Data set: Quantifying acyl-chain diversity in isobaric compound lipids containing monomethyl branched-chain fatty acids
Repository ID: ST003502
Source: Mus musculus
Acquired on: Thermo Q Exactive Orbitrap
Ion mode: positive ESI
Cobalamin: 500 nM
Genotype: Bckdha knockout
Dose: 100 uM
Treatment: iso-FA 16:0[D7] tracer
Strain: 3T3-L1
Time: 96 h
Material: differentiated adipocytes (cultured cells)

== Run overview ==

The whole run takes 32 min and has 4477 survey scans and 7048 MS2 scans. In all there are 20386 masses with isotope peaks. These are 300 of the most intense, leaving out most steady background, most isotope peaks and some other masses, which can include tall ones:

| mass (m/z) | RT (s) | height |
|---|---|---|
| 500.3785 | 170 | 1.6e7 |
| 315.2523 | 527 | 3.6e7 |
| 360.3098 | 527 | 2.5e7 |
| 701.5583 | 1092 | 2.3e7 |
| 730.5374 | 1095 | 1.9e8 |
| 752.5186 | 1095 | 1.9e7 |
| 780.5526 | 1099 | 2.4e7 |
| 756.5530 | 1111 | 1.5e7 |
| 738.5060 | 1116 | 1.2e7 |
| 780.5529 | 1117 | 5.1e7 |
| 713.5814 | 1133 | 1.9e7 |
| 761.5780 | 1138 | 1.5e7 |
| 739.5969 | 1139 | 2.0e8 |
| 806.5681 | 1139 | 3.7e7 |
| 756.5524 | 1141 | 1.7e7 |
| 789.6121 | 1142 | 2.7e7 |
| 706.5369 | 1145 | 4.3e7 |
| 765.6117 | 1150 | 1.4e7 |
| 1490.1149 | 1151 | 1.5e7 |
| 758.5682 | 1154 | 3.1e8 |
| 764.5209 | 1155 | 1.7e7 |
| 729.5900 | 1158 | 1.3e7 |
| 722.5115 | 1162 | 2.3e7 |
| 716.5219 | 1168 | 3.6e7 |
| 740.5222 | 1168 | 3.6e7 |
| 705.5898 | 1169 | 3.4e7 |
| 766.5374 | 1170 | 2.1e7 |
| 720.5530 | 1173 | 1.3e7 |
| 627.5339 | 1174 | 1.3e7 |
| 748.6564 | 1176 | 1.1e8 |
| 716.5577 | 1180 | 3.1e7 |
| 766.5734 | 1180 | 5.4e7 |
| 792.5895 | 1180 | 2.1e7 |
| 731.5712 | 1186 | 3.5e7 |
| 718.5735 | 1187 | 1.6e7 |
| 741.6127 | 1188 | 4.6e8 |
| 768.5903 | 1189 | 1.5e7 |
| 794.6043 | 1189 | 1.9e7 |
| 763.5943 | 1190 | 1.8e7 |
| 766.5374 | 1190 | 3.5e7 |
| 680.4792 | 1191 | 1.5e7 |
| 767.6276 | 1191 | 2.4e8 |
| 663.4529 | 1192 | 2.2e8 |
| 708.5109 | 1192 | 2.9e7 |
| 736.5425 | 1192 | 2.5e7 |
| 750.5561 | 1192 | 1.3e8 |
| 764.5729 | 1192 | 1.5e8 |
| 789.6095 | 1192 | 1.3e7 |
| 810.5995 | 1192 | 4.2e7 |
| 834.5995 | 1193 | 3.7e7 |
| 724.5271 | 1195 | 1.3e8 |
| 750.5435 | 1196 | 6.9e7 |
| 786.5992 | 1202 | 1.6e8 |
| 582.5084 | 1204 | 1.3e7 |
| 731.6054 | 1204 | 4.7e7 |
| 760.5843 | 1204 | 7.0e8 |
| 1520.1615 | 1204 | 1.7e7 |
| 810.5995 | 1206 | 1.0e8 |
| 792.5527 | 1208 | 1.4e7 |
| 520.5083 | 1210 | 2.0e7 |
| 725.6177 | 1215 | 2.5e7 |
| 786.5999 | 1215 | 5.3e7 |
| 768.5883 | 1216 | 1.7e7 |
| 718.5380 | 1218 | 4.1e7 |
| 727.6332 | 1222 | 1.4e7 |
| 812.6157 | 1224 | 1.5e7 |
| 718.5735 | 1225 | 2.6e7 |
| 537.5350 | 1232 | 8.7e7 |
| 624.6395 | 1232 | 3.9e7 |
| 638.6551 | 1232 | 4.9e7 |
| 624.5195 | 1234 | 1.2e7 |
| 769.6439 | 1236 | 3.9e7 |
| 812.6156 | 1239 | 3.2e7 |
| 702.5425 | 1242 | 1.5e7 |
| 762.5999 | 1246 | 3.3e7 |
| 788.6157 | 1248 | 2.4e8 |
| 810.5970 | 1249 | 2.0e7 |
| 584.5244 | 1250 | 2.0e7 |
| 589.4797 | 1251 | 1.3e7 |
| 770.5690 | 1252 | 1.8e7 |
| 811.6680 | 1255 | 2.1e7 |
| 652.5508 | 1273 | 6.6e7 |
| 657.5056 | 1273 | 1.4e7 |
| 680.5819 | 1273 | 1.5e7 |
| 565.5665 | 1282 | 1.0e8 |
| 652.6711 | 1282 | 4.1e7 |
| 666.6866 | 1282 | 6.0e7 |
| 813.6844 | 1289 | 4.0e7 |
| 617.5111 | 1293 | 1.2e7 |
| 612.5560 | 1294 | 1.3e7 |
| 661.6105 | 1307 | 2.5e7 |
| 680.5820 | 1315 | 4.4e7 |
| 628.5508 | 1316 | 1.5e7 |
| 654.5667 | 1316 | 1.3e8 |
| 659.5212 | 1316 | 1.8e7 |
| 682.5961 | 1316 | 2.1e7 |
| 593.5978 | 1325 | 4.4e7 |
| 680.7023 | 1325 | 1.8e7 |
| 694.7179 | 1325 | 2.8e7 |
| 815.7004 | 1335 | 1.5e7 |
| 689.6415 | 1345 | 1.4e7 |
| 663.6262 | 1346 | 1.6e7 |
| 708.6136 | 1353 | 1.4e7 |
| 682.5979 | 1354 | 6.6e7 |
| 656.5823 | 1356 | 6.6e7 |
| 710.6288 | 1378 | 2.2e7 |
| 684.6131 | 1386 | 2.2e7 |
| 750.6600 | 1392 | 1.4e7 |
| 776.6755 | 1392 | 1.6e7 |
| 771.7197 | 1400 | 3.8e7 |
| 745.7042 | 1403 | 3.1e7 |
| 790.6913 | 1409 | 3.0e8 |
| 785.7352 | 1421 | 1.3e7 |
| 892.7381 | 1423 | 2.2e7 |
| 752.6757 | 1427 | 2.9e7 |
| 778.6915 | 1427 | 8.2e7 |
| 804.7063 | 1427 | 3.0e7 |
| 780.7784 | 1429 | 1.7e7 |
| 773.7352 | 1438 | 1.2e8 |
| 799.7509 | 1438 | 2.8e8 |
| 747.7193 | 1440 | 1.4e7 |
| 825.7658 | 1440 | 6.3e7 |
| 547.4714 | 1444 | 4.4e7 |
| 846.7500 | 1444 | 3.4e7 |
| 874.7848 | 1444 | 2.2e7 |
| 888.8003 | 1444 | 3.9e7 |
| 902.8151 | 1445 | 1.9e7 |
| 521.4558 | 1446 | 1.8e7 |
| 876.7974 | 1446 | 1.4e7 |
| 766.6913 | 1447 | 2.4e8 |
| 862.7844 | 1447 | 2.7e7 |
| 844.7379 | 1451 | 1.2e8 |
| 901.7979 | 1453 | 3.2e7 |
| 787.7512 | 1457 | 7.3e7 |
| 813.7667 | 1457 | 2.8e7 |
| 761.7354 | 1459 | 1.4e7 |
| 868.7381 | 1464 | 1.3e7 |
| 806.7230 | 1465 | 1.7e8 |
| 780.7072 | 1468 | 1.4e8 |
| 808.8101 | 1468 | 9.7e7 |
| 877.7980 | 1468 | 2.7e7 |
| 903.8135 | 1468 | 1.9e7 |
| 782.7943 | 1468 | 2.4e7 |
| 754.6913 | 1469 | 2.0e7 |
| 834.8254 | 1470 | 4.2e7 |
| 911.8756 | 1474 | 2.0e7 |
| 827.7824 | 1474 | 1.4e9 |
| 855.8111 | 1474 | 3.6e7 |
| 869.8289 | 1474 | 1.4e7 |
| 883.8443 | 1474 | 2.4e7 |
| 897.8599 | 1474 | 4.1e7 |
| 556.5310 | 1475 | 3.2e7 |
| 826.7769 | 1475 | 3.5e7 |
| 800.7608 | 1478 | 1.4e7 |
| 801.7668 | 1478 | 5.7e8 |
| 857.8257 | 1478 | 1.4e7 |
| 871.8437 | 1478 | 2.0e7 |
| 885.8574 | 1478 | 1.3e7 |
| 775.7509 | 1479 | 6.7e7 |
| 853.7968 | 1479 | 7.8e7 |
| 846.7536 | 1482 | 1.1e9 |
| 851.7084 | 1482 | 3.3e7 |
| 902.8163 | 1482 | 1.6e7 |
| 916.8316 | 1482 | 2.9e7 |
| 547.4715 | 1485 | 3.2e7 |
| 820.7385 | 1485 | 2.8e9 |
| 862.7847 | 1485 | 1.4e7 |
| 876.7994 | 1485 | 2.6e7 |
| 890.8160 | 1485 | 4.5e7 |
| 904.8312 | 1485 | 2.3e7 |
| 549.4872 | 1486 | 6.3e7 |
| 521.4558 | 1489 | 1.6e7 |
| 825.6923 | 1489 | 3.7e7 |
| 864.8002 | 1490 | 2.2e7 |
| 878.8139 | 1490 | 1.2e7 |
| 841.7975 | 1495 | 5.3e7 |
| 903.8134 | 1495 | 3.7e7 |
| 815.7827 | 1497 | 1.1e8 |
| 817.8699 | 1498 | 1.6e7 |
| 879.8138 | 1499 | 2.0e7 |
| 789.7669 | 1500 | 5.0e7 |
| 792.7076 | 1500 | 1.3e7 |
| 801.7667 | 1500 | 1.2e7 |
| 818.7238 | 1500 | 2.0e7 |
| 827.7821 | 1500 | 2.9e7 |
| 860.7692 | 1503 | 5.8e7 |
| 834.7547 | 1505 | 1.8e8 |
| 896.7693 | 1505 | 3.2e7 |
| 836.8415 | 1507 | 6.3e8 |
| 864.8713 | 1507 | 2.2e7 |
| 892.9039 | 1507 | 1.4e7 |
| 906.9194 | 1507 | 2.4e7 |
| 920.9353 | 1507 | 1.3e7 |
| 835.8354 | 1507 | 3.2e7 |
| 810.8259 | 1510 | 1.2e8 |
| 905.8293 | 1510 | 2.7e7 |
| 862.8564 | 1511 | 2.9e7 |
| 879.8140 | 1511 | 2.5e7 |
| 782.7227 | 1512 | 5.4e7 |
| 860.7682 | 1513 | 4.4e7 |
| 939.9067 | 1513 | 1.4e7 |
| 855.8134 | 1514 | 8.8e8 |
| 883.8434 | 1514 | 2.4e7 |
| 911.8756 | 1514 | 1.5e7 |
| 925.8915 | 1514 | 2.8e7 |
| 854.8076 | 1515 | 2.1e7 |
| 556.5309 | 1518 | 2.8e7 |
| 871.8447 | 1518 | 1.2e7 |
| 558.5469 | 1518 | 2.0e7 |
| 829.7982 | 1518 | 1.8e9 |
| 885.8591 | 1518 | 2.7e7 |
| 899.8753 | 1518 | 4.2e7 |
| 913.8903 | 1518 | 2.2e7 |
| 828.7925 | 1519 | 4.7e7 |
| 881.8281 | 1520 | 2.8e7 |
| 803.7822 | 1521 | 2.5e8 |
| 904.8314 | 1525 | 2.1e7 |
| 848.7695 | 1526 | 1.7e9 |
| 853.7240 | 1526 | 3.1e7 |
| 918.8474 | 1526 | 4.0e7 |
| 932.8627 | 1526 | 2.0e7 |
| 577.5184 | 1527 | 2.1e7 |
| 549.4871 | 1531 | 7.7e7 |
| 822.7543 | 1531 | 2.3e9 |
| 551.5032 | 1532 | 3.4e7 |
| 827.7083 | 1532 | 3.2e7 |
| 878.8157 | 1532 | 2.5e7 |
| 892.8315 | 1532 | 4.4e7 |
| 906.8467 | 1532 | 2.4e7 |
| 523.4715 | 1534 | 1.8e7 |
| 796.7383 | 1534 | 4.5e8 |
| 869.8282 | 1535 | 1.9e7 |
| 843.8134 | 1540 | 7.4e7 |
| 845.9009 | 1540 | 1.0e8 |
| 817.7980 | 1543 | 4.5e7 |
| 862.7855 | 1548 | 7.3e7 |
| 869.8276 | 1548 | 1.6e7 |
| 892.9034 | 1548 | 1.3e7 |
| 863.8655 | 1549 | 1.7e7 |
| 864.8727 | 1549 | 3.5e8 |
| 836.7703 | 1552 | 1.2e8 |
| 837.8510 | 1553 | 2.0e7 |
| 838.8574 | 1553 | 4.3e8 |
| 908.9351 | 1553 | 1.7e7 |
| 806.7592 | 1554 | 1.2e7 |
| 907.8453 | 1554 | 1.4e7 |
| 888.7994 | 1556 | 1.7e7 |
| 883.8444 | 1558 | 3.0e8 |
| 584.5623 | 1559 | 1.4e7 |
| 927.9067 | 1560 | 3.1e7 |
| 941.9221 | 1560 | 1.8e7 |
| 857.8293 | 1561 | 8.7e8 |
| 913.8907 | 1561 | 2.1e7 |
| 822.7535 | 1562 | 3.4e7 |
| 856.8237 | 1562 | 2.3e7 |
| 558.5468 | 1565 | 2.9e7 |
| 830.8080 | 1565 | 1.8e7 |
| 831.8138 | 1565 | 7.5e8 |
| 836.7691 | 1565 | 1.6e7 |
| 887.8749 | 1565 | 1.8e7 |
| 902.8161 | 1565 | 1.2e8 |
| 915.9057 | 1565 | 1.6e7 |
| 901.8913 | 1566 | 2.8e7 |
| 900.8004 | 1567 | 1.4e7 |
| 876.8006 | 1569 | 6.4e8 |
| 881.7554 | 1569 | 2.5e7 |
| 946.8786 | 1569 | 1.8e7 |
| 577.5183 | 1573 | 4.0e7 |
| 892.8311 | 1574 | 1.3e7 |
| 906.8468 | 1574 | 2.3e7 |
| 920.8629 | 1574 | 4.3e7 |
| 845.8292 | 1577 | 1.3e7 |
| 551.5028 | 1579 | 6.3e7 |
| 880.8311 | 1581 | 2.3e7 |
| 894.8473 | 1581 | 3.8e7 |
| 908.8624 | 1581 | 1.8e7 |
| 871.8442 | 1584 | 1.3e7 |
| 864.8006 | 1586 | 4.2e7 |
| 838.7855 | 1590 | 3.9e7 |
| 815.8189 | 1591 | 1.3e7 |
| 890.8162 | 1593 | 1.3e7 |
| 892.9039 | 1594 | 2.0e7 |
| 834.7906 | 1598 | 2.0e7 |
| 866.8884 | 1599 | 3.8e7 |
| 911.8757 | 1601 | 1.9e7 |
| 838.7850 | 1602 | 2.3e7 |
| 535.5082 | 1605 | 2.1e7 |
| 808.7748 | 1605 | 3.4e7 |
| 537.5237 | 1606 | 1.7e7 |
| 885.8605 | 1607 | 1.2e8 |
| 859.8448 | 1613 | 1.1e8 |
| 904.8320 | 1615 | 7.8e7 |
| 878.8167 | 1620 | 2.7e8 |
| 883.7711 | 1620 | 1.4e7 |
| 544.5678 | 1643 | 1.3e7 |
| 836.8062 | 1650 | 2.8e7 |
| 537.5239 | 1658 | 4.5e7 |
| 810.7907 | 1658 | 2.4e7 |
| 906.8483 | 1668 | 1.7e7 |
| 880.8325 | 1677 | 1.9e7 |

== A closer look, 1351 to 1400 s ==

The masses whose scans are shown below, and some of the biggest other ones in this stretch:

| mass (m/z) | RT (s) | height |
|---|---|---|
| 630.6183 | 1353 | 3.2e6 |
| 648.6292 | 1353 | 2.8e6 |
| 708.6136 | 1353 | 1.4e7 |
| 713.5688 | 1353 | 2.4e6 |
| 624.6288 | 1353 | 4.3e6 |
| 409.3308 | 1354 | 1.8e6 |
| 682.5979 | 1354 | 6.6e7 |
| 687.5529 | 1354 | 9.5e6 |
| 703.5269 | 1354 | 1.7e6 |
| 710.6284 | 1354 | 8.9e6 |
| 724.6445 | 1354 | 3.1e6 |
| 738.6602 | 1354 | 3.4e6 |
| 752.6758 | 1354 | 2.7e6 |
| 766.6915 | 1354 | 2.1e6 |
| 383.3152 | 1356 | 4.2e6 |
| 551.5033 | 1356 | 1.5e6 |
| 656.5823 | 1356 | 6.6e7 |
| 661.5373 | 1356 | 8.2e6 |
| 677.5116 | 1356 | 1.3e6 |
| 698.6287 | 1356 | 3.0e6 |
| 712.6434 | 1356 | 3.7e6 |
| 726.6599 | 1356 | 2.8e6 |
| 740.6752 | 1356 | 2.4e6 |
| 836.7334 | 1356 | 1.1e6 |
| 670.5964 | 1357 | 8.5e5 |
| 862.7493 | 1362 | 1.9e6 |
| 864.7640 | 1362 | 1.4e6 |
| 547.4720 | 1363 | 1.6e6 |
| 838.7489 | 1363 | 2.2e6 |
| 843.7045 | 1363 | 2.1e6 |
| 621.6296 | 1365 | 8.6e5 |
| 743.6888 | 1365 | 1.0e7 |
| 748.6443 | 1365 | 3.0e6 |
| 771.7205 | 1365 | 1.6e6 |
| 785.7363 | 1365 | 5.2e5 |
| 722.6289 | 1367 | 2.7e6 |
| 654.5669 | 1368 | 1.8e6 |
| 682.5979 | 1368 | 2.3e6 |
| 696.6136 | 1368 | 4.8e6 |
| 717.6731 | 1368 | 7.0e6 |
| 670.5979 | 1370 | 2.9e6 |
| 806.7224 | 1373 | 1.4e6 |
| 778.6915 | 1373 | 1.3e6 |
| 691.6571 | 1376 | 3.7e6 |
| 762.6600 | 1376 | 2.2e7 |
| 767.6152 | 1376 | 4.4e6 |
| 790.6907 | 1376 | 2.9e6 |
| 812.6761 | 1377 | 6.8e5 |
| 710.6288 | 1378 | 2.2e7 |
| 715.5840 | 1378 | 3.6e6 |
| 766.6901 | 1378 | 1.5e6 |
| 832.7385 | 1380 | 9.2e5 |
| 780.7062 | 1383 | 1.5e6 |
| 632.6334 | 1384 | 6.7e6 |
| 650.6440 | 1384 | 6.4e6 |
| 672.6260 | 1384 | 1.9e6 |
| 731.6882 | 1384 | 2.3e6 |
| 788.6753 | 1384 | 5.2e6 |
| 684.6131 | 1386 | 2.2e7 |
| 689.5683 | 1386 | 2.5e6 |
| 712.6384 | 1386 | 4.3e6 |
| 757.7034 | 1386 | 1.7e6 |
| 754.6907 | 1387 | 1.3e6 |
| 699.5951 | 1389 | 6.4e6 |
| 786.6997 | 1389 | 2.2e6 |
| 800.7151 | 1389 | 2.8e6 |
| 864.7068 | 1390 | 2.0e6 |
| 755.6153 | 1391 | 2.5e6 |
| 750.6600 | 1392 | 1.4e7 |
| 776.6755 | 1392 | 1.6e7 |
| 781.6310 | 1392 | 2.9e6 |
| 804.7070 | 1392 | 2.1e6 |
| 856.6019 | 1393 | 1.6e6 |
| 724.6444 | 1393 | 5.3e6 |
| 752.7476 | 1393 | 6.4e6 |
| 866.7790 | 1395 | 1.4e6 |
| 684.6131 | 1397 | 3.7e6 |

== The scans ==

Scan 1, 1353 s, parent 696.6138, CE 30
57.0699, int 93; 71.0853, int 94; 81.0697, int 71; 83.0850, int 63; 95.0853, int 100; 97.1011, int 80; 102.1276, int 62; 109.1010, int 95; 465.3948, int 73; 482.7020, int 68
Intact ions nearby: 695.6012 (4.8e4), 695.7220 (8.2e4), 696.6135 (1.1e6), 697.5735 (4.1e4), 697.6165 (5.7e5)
Ion formula probably C42H82NO6+.
Assigned peaks: 57.0699 C4H9+ | 71.0853 C5H11+ | 81.0697 C6H9+ | 83.0850 C6H11+ | 95.0853 C7H11+ | 97.1011 C7H13+ | 109.1010 C8H13+

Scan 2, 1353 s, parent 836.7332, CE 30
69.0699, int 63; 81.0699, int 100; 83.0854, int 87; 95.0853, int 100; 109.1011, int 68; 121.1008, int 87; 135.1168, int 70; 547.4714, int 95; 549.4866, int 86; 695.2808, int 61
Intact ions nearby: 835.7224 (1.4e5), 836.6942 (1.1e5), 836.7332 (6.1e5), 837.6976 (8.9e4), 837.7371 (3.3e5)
Ion formula probably C51H98NO7+.
Assigned peaks: 69.0699 C5H9+ | 81.0699 C6H9+ | 83.0854 C6H11+ | 95.0853 C7H11+ | 109.1011 C8H13+ | 121.1008 C9H13+ | 135.1168 C10H15+ | 547.4714 C35H63O4+ | 549.4866 C35H65O4+

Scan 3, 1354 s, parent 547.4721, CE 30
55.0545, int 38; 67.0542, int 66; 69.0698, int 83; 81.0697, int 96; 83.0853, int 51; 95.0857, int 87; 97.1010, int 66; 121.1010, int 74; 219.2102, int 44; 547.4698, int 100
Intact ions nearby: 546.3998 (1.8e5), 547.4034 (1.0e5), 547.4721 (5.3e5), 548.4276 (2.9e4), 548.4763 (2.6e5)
Ion formula probably C35H63O4+.
Assigned peaks: 55.0545 C4H7+ | 67.0542 C5H7+ | 69.0698 C5H9+ | 81.0697 C6H9+ | 83.0853 C6H11+ | 95.0857 C7H11+ | 97.1010 C7H13+ | 121.1010 C9H13+ | 219.2102 C16H27+ | 547.4698 C35H63O4+ precursor

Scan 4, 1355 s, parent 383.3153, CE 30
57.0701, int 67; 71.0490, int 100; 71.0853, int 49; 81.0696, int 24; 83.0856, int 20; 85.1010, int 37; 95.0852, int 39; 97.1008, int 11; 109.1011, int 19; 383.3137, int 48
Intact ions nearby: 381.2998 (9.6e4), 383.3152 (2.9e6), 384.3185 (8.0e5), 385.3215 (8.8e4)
The ion is C23H43O4+.
Assigned peaks: 57.0701 C4H9+ | 71.0490 C4H7O+ | 71.0853 C5H11+ | 81.0696 C6H9+ | 83.0856 C6H11+ | 85.1010 C6H13+ | 95.0852 C7H11+ | 97.1008 C7H13+ | 109.1011 C8H13+ | 383.3137 C23H43O4+ precursor

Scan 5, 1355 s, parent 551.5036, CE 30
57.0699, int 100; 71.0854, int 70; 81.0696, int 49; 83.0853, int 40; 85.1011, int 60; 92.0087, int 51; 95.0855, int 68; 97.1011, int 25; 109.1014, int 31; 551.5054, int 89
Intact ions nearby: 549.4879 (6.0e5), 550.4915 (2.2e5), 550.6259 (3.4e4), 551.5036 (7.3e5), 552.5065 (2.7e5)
Ion formula probably C35H67O4+.
Assigned peaks: 57.0699 C4H9+ | 71.0854 C5H11+ | 81.0696 C6H9+ | 83.0853 C6H11+ | 85.1011 C6H13+ | 95.0855 C7H11+ | 97.1011 C7H13+ | 109.1014 C8H13+ | 551.5054 C35H67O4+ precursor

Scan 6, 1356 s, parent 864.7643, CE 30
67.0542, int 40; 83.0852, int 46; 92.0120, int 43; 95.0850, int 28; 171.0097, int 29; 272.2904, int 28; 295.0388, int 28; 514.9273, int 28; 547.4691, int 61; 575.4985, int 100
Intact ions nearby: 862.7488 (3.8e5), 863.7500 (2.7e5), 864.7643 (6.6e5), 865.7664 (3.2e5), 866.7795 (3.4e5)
Ion formula probably C53H102NO7+. This scan alone may not settle the call.

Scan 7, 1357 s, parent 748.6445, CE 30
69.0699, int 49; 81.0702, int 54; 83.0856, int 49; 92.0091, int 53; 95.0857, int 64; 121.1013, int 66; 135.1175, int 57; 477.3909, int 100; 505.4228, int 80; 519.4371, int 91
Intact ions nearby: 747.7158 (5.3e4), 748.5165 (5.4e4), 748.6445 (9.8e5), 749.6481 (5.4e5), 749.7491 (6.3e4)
The ion is C46H86NO6+. Class: Glycerolipids.
Assigned peaks: 69.0699 C5H9+ | 81.0702 C6H9+ | 83.0856 C6H11+ | 95.0857 C7H11+ | 121.1013 C9H13+ | 135.1175 C10H15+ | 477.3909 C30H53O4+ | 505.4228 C32H57O4+

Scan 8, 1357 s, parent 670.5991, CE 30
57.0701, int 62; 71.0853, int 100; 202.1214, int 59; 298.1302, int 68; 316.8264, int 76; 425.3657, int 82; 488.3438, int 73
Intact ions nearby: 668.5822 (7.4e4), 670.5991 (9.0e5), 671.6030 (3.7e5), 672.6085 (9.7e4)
The ion is C40H80NO6+. This scan alone may not settle the call.

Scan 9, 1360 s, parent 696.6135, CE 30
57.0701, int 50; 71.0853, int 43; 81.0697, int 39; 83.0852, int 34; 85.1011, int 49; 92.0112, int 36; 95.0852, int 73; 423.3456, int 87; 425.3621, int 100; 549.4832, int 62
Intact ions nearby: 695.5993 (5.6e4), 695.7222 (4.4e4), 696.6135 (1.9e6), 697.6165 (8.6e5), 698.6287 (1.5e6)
The ion is C42H82NO6+.
Assigned peaks: 57.0701 C4H9+ | 71.0853 C5H11+ | 81.0697 C6H9+ | 83.0852 C6H11+ | 85.1011 C6H13+ | 95.0852 C7H11+ | 423.3456 C26H47O4+ | 425.3621 C26H49O4+

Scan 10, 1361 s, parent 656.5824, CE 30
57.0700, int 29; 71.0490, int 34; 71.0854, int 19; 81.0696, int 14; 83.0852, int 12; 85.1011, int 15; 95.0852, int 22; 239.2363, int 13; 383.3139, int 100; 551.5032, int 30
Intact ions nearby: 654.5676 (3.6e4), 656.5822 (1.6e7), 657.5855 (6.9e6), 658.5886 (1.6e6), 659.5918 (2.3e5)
Ion C39H78NO6+, likely [M+NH4]+ of C39H74O6; structure open. Class: Glycerolipids.
Assigned peaks: 57.0700 C4H9+ | 71.0490 C4H7O+ | 71.0854 C5H11+ | 81.0696 C6H9+ | 83.0852 C6H11+ | 85.1011 C6H13+ | 95.0852 C7H11+ | 239.2363 C16H31O+ | 383.3139 C23H43O4+ | 551.5032 C35H67O4+

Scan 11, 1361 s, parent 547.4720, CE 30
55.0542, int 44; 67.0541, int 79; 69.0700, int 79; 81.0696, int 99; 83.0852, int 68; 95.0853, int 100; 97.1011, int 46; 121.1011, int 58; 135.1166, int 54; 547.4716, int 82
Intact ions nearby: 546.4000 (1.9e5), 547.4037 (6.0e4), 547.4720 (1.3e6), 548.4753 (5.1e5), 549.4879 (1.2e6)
The ion is C35H63O4+. Class: Glycerolipids.
Assigned peaks: 55.0542 C4H7+ | 67.0541 C5H7+ | 69.0700 C5H9+ | 81.0696 C6H9+ | 83.0852 C6H11+ | 95.0853 C7H11+ | 97.1011 C7H13+ | 121.1011 C9H13+ | 135.1166 C10H15+ | 547.4716 C35H63O4+ precursor

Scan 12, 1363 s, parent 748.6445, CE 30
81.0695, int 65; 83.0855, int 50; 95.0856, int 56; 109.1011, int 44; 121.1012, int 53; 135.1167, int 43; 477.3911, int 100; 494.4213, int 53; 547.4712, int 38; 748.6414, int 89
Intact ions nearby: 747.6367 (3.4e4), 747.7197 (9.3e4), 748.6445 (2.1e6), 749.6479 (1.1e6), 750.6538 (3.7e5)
The ion is C46H86NO6+. Class: Glycerolipids.
Assigned peaks: 81.0695 C6H9+ | 83.0855 C6H11+ | 95.0856 C7H11+ | 109.1011 C8H13+ | 121.1012 C9H13+ | 135.1167 C10H15+ | 477.3911 C30H53O4+ | 494.4213 C30H56NO4+ | 547.4712 C35H63O4+ | 748.6414 C46H86NO6+ precursor

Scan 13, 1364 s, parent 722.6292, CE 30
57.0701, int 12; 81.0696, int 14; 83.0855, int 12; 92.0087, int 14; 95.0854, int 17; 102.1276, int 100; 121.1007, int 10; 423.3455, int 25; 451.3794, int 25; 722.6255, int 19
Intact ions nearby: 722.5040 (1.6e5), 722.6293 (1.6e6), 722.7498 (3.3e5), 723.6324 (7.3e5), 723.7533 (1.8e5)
The ion is C44H84NO6+. Class: Glycerolipids.
Assigned peaks: 57.0701 C4H9+ | 81.0696 C6H9+ | 83.0855 C6H11+ | 95.0854 C7H11+ | 121.1007 C9H13+ | 423.3455 C26H47O4+ | 722.6255 C44H84NO6+ precursor

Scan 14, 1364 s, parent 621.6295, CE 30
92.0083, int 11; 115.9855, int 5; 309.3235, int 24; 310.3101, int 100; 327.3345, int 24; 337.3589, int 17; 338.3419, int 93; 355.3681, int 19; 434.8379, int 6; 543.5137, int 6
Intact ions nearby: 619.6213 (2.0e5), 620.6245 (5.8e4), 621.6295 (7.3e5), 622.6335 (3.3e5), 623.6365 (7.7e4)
Candidate ion formulas, none certain: C40H81N2O2+ 0.60. The first would be C40H80N2O2 as [M+H]+. Under C40H81N2O2+: assigned product ions: 355.3681 C22H47N2O+, 338.3419 C22H44NO+, 310.3101 C20H40NO+.

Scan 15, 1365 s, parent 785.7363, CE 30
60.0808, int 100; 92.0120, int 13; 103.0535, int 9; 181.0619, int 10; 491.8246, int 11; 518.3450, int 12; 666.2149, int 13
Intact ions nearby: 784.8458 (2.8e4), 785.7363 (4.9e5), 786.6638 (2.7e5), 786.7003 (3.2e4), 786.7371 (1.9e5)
Fragments with one fitting formula: 103.0535 C8H7+, 60.0808 C3H10N+.

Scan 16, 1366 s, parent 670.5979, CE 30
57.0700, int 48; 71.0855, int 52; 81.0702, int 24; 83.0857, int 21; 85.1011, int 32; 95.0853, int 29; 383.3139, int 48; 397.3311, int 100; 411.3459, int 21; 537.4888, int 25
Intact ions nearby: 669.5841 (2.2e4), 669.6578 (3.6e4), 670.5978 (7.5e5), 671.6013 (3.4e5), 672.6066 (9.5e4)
The ion is C40H80NO6+. Class: Glycerolipids.
Assigned peaks: 57.0700 C4H9+ | 71.0855 C5H11+ | 81.0702 C6H9+ | 83.0857 C6H11+ | 85.1011 C6H13+ | 95.0853 C7H11+ | 383.3139 C23H43O4+ | 397.3311 C24H45O4+ | 411.3459 C25H47O4+

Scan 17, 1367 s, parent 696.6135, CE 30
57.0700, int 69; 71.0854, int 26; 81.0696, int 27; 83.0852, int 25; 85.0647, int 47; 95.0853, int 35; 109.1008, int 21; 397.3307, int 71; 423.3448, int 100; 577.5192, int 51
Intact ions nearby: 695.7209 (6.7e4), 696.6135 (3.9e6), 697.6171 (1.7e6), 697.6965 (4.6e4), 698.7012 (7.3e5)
The ion is C42H82NO6+. Class: Glycerolipids.
Assigned peaks: 57.0700 C4H9+ | 71.0854 C5H11+ | 81.0696 C6H9+ | 83.0852 C6H11+ | 85.0647 C5H9O+ | 95.0853 C7H11+ | 109.1008 C8H13+ | 397.3307 C24H45O4+ | 423.3448 C26H47O4+ | 577.5192 C37H69O4+

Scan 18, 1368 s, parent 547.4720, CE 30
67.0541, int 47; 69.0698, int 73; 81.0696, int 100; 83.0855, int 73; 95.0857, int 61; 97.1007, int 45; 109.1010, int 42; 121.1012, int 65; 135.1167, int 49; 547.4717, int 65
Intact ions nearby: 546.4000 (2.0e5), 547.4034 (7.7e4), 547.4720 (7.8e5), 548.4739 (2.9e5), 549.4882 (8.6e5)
The ion is C35H63O4+. Class: Glycerolipids.
Assigned peaks: 67.0541 C5H7+ | 69.0698 C5H9+ | 81.0696 C6H9+ | 83.0855 C6H11+ | 95.0857 C7H11+ | 97.1007 C7H13+ | 109.1010 C8H13+ | 121.1012 C9H13+ | 135.1167 C10H15+ | 547.4717 C35H63O4+ precursor

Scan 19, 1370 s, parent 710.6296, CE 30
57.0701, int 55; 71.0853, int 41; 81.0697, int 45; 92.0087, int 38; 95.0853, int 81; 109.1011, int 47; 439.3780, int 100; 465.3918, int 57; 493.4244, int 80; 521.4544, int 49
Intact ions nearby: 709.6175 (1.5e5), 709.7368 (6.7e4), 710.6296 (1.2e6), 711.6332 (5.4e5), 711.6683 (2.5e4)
The ion is C43H84NO6+. Class: Glycerolipids.
Assigned peaks: 57.0701 C4H9+ | 71.0853 C5H11+ | 81.0697 C6H9+ | 95.0853 C7H11+ | 109.1011 C8H13+ | 439.3780 C27H51O4+ | 465.3918 C29H53O4+ | 493.4244 C31H57O4+ | 521.4544 C33H61O4+

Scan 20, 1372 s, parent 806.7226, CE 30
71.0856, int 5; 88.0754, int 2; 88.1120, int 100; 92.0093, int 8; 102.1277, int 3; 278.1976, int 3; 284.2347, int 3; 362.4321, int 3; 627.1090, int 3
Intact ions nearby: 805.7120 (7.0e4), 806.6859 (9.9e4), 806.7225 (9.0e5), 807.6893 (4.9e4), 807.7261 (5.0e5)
The ion is C50H96NO6+.
Assigned peaks: 71.0856 C5H11+

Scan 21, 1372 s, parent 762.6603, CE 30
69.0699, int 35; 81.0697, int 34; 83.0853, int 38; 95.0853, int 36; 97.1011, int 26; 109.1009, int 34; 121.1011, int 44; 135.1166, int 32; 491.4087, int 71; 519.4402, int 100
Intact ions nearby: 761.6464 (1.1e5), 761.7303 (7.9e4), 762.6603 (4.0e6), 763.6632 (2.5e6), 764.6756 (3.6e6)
[M+NH4]+ of TG 44:3, C47H84O6 (rule-based lipid annotation).
Assigned peaks: 69.0699 C5H9+ | 81.0697 C6H9+ | 83.0853 C6H11+ | 95.0853 C7H11+ | 97.1011 C7H13+ | 109.1009 C8H13+ | 121.1011 C9H13+ | 135.1166 C10H15+ | 491.4087 C31H55O4+ | 519.4402 C33H59O4+

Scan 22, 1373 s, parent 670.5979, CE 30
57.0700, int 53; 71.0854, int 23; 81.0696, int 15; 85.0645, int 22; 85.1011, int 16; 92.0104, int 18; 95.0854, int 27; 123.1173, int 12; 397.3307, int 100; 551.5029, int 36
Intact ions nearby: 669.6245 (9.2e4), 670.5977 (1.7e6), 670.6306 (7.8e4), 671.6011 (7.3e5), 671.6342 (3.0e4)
Ion C40H80NO6+, likely [M+NH4]+ of C40H76O6; structure open. Class: Glycerolipids.
Assigned peaks: 57.0700 C4H9+ | 71.0854 C5H11+ | 81.0696 C6H9+ | 85.0645 C5H9O+ | 85.1011 C6H13+ | 95.0854 C7H11+ | 123.1173 C9H15+ | 397.3307 C24H45O4+ | 551.5029 C35H67O4+

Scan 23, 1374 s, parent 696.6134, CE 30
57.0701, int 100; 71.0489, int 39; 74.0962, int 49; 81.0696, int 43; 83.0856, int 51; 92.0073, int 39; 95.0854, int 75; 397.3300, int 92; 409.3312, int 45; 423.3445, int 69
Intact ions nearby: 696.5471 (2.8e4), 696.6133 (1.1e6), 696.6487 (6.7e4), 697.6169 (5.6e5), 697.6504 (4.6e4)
The ion is C42H82NO6+. Class: Glycerolipids.
Assigned peaks: 57.0701 C4H9+ | 71.0489 C4H7O+ | 81.0696 C6H9+ | 83.0856 C6H11+ | 95.0854 C7H11+ | 397.3300 C24H45O4+ | 409.3312 C25H45O4+ | 423.3445 C26H47O4+

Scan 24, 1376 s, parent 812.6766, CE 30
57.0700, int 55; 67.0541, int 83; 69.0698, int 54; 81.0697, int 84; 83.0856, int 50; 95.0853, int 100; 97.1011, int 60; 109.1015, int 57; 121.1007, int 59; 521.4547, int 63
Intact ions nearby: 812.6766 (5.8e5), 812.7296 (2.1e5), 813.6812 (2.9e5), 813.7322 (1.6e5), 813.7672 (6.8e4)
Ion C51H90NO6+, likely [M+NH4]+ of C51H86O6; structure open. Class: Glycerolipids.
Assigned peaks: 57.0700 C4H9+ | 67.0541 C5H7+ | 69.0698 C5H9+ | 81.0697 C6H9+ | 83.0856 C6H11+ | 95.0853 C7H11+ | 97.1011 C7H13+ | 109.1015 C8H13+ | 121.1007 C9H13+ | 521.4547 C33H61O4+

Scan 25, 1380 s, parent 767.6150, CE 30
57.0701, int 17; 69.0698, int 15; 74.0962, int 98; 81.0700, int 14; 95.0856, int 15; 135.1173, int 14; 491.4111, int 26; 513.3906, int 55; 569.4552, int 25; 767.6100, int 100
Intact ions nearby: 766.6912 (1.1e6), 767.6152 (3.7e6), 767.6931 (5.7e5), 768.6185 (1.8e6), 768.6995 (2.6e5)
Comes out with scan 21, and together they fit one molecule, C47H84O6, as [M+NH4]+ there and [M+Na]+ here. So this ion is probably C47H84NaO6+.
Assigned peaks: 57.0701 C4H9+ | 69.0698 C5H9+ | 81.0700 C6H9+ | 95.0856 C7H11+ | 135.1173 C10H15+ | 569.4552 C37H61O4+ | 767.6100 C47H84NaO6+ precursor

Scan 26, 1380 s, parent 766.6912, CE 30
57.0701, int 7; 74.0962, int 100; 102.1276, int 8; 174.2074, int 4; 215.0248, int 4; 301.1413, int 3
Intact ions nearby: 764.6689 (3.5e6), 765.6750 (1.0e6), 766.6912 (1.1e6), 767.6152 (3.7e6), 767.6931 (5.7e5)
Ion formula probably C47H92NO6+.
Assigned peaks: 57.0701 C4H9+

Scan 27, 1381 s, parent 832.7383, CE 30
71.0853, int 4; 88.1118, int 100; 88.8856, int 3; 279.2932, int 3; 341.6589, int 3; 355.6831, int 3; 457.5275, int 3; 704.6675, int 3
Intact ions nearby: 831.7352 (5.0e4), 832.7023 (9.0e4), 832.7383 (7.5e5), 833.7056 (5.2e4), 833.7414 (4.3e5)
Ion formula probably C52H98NO6+.
Assigned peaks: 71.0853 C5H11+ | 88.1118 C5H14N+

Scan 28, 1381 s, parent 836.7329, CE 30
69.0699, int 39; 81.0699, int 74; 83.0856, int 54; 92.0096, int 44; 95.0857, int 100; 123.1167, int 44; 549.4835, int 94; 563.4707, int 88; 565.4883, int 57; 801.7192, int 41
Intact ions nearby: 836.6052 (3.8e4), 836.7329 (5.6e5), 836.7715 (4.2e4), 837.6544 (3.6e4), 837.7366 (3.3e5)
Ion formula probably C51H98NO7+.
Assigned peaks: 69.0699 C5H9+ | 81.0699 C6H9+ | 83.0856 C6H11+ | 95.0857 C7H11+ | 123.1167 C9H15+ | 801.7192 C51H95NO5+•

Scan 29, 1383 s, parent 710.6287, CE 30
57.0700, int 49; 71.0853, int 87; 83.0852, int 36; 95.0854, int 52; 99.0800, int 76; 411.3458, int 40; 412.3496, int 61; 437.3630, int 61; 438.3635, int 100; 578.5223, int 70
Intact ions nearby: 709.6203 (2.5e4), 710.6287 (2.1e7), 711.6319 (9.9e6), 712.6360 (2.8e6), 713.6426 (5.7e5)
[M+NH4]+ of TG 40:1, C43H80O6 (rule-based lipid annotation).
Assigned peaks: 57.0700 C4H9+ | 71.0853 C5H11+ | 83.0852 C6H11+ | 95.0854 C7H11+ | 99.0800 C6H11O+ | 411.3458 C25H47O4+ | 437.3630 C27H49O4+

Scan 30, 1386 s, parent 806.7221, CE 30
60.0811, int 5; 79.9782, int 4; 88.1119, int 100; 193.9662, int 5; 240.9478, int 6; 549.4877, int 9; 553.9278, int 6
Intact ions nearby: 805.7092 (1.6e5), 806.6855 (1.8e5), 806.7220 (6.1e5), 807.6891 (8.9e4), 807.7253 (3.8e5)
The ion is C50H96NO6+.
Assigned peaks: 549.4877 C35H65O4+

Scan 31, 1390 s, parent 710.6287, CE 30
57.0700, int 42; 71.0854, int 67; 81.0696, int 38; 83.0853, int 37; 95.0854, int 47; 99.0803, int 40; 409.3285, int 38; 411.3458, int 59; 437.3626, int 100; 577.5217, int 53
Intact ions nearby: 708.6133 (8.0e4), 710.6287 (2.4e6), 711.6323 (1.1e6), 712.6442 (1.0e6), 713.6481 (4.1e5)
The ion is C43H84NO6+. Class: Glycerolipids.
Assigned peaks: 57.0700 C4H9+ | 71.0854 C5H11+ | 81.0696 C6H9+ | 83.0853 C6H11+ | 95.0854 C7H11+ | 99.0803 C6H11O+ | 411.3458 C25H47O4+ | 437.3626 C27H49O4+ | 577.5217 C40H67NO+•

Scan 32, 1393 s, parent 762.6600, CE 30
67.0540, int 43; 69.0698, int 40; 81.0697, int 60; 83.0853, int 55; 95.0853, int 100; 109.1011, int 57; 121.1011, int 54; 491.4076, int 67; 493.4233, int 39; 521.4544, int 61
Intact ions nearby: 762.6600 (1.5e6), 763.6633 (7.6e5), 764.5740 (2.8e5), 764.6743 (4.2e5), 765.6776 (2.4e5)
triacylglycerol; TG 44:3; C47H84O6; [M+NH4]+.
Assigned peaks: 67.0540 C5H7+ | 69.0698 C5H9+ | 81.0697 C6H9+ | 83.0853 C6H11+ | 95.0853 C7H11+ | 109.1011 C8H13+ | 121.1011 C9H13+ | 491.4076 C31H55O4+ | 493.4233 C31H57O4+ | 521.4544 C33H61O4+

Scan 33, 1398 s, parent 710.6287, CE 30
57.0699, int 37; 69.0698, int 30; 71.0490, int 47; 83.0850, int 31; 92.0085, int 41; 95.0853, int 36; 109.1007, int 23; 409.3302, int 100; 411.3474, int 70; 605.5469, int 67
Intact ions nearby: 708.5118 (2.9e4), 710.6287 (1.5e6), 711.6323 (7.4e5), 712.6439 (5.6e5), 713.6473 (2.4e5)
Ion C43H84NO6+, likely [M+NH4]+ of C43H80O6; structure open. Class: Glycerolipids.
Assigned peaks: 57.0699 C4H9+ | 69.0698 C5H9+ | 71.0490 C4H7O+ | 83.0850 C6H11+ | 95.0853 C7H11+ | 109.1007 C8H13+ | 409.3302 C25H45O4+ | 411.3474 C25H47O4+ | 605.5469 C39H73O4+

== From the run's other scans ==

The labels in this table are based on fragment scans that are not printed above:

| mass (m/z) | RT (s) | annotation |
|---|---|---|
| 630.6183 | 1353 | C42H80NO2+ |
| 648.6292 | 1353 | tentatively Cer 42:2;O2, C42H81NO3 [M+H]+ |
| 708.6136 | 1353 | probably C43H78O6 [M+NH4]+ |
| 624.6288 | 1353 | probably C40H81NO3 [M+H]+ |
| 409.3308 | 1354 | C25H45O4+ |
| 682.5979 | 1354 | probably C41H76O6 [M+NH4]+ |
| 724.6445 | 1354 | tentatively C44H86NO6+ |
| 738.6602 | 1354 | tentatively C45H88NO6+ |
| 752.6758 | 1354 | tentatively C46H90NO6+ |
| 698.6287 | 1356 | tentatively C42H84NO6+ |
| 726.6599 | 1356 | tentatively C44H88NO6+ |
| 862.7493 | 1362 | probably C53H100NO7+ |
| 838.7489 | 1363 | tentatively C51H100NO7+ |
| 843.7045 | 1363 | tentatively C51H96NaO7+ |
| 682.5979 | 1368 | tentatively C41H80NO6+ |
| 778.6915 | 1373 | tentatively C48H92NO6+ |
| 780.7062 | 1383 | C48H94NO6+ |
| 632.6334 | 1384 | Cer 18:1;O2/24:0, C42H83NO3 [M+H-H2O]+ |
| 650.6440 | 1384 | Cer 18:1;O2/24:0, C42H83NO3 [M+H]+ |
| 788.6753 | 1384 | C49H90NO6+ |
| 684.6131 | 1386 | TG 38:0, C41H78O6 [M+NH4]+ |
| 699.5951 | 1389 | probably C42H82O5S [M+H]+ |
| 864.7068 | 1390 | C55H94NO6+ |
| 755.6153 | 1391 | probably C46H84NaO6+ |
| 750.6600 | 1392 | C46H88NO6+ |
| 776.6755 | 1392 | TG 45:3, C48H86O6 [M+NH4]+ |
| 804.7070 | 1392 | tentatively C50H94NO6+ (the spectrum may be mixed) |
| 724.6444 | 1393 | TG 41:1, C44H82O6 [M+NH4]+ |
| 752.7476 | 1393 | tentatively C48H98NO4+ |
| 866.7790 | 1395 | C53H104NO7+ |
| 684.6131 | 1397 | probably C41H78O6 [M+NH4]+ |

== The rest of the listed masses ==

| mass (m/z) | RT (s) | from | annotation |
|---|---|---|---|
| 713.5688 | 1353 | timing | probably [M+Na]+ of the molecule that gives 708.6136 (C43H78O6) |
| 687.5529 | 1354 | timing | probably [M+Na]+ of the molecule that gives 682.5979 (C41H76O6) |
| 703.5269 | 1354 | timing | probably [M+K]+ of the molecule that gives 682.5979 (C41H76O6) |
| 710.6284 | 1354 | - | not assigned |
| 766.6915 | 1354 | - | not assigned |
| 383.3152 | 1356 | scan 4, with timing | C23H43O4+, probably an in-source fragment of the molecule that gives 656.5823 (C39H74O6) |
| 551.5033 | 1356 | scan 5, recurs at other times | tentatively C35H67O4+ (perhaps background, or a peak's tail) |
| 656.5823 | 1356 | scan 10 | probably C39H74O6 [M+NH4]+ |
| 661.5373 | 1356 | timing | probably [M+Na]+ of the molecule that gives 656.5823 (C39H74O6) |
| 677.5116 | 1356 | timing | probably [M+K]+ of the molecule that gives 656.5823 (C39H74O6) |
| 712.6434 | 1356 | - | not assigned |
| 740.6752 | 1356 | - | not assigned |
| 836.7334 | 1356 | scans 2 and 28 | tentatively C51H98NO7+ |
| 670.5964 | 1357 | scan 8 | probably C40H80NO6+ |
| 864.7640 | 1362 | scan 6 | tentatively C53H102NO7+ |
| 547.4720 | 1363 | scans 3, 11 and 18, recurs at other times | tentatively C35H63O4+ (perhaps background, or a peak's tail) |
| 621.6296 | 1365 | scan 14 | not assigned |
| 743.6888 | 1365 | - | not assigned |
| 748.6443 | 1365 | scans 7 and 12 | C46H86NO6+ |
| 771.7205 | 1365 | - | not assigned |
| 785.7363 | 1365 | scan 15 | not assigned |
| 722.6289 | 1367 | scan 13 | C44H84NO6+ |
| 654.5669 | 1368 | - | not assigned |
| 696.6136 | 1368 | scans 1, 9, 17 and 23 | tentatively C42H82NO6+ |
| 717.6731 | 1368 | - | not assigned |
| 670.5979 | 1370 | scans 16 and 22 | probably C40H76O6 [M+NH4]+ |
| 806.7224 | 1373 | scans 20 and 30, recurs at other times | C50H96NO6+ (perhaps background, or a peak's tail) |
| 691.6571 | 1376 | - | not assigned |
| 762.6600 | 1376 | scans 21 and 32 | TG 44:3, C47H84O6 [M+NH4]+ |
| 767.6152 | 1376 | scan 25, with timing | probably [M+Na]+ of the molecule that gives 762.6600 (TG 44:3) |
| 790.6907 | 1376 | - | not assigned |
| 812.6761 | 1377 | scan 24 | probably C51H86O6 [M+NH4]+ |
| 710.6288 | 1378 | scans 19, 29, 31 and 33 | TG 40:1, C43H80O6 [M+NH4]+ |
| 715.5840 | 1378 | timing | probably [M+Na]+ of the molecule that gives 710.6288 (TG 40:1) |
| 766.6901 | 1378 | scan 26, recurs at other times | tentatively C47H92NO6+ (perhaps background, or a peak's tail) |
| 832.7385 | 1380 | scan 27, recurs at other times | tentatively C52H98NO6+ (perhaps background, or a peak's tail) |
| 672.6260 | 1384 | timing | probably [M+Na]+ of the molecule that gives 650.6440 (Cer 18:1;O2/24:0) |
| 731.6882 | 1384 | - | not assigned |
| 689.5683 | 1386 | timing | probably [M+Na]+ of the molecule that gives 684.6131 (TG 38:0) |
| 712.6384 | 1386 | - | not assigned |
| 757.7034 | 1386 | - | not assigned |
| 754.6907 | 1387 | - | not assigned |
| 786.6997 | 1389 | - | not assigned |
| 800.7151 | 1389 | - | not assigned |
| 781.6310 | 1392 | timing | probably [M+Na]+ of the molecule that gives 776.6755 (TG 45:3) |
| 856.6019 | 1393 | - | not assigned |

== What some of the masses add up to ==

- At 1353 s, 2 masses probably come from one molecule, C43H78O6: 708.6136 [M+NH4]+ and 713.5688 [M+Na]+.
- At 1354 s, 3 masses probably come from one molecule, C41H76O6: 682.5979 [M+NH4]+, 687.5529 [M+Na]+ and 703.5269 [M+K]+.
- At 1356 s, 4 masses probably come from one molecule, C39H74O6: 656.5823 [M+NH4]+, 661.5373 [M+Na]+, 677.5116 [M+K]+ and 383.3152 fragment.
- At 1376 s, 2 masses probably come from one molecule, TG 44:3 (C47H84O6): 762.6600 [M+NH4]+ and 767.6152 [M+Na]+.
- At 1378 s, 2 masses probably come from one molecule, TG 40:1 (C43H80O6): 710.6288 [M+NH4]+ and 715.5840 [M+Na]+.
- At 1384 s, 2 masses probably come from one molecule, Cer 18:1;O2/24:0 (C42H83NO3): 650.6440 [M+H]+ and 672.6260 [M+Na]+.
- At 1386 s, 2 masses probably come from one molecule, TG 38:0 (C41H78O6): 684.6131 [M+NH4]+ and 689.5683 [M+Na]+.
- At 1392 s, 2 masses probably come from one molecule, TG 45:3 (C48H86O6): 776.6755 [M+NH4]+ and 781.6310 [M+Na]+.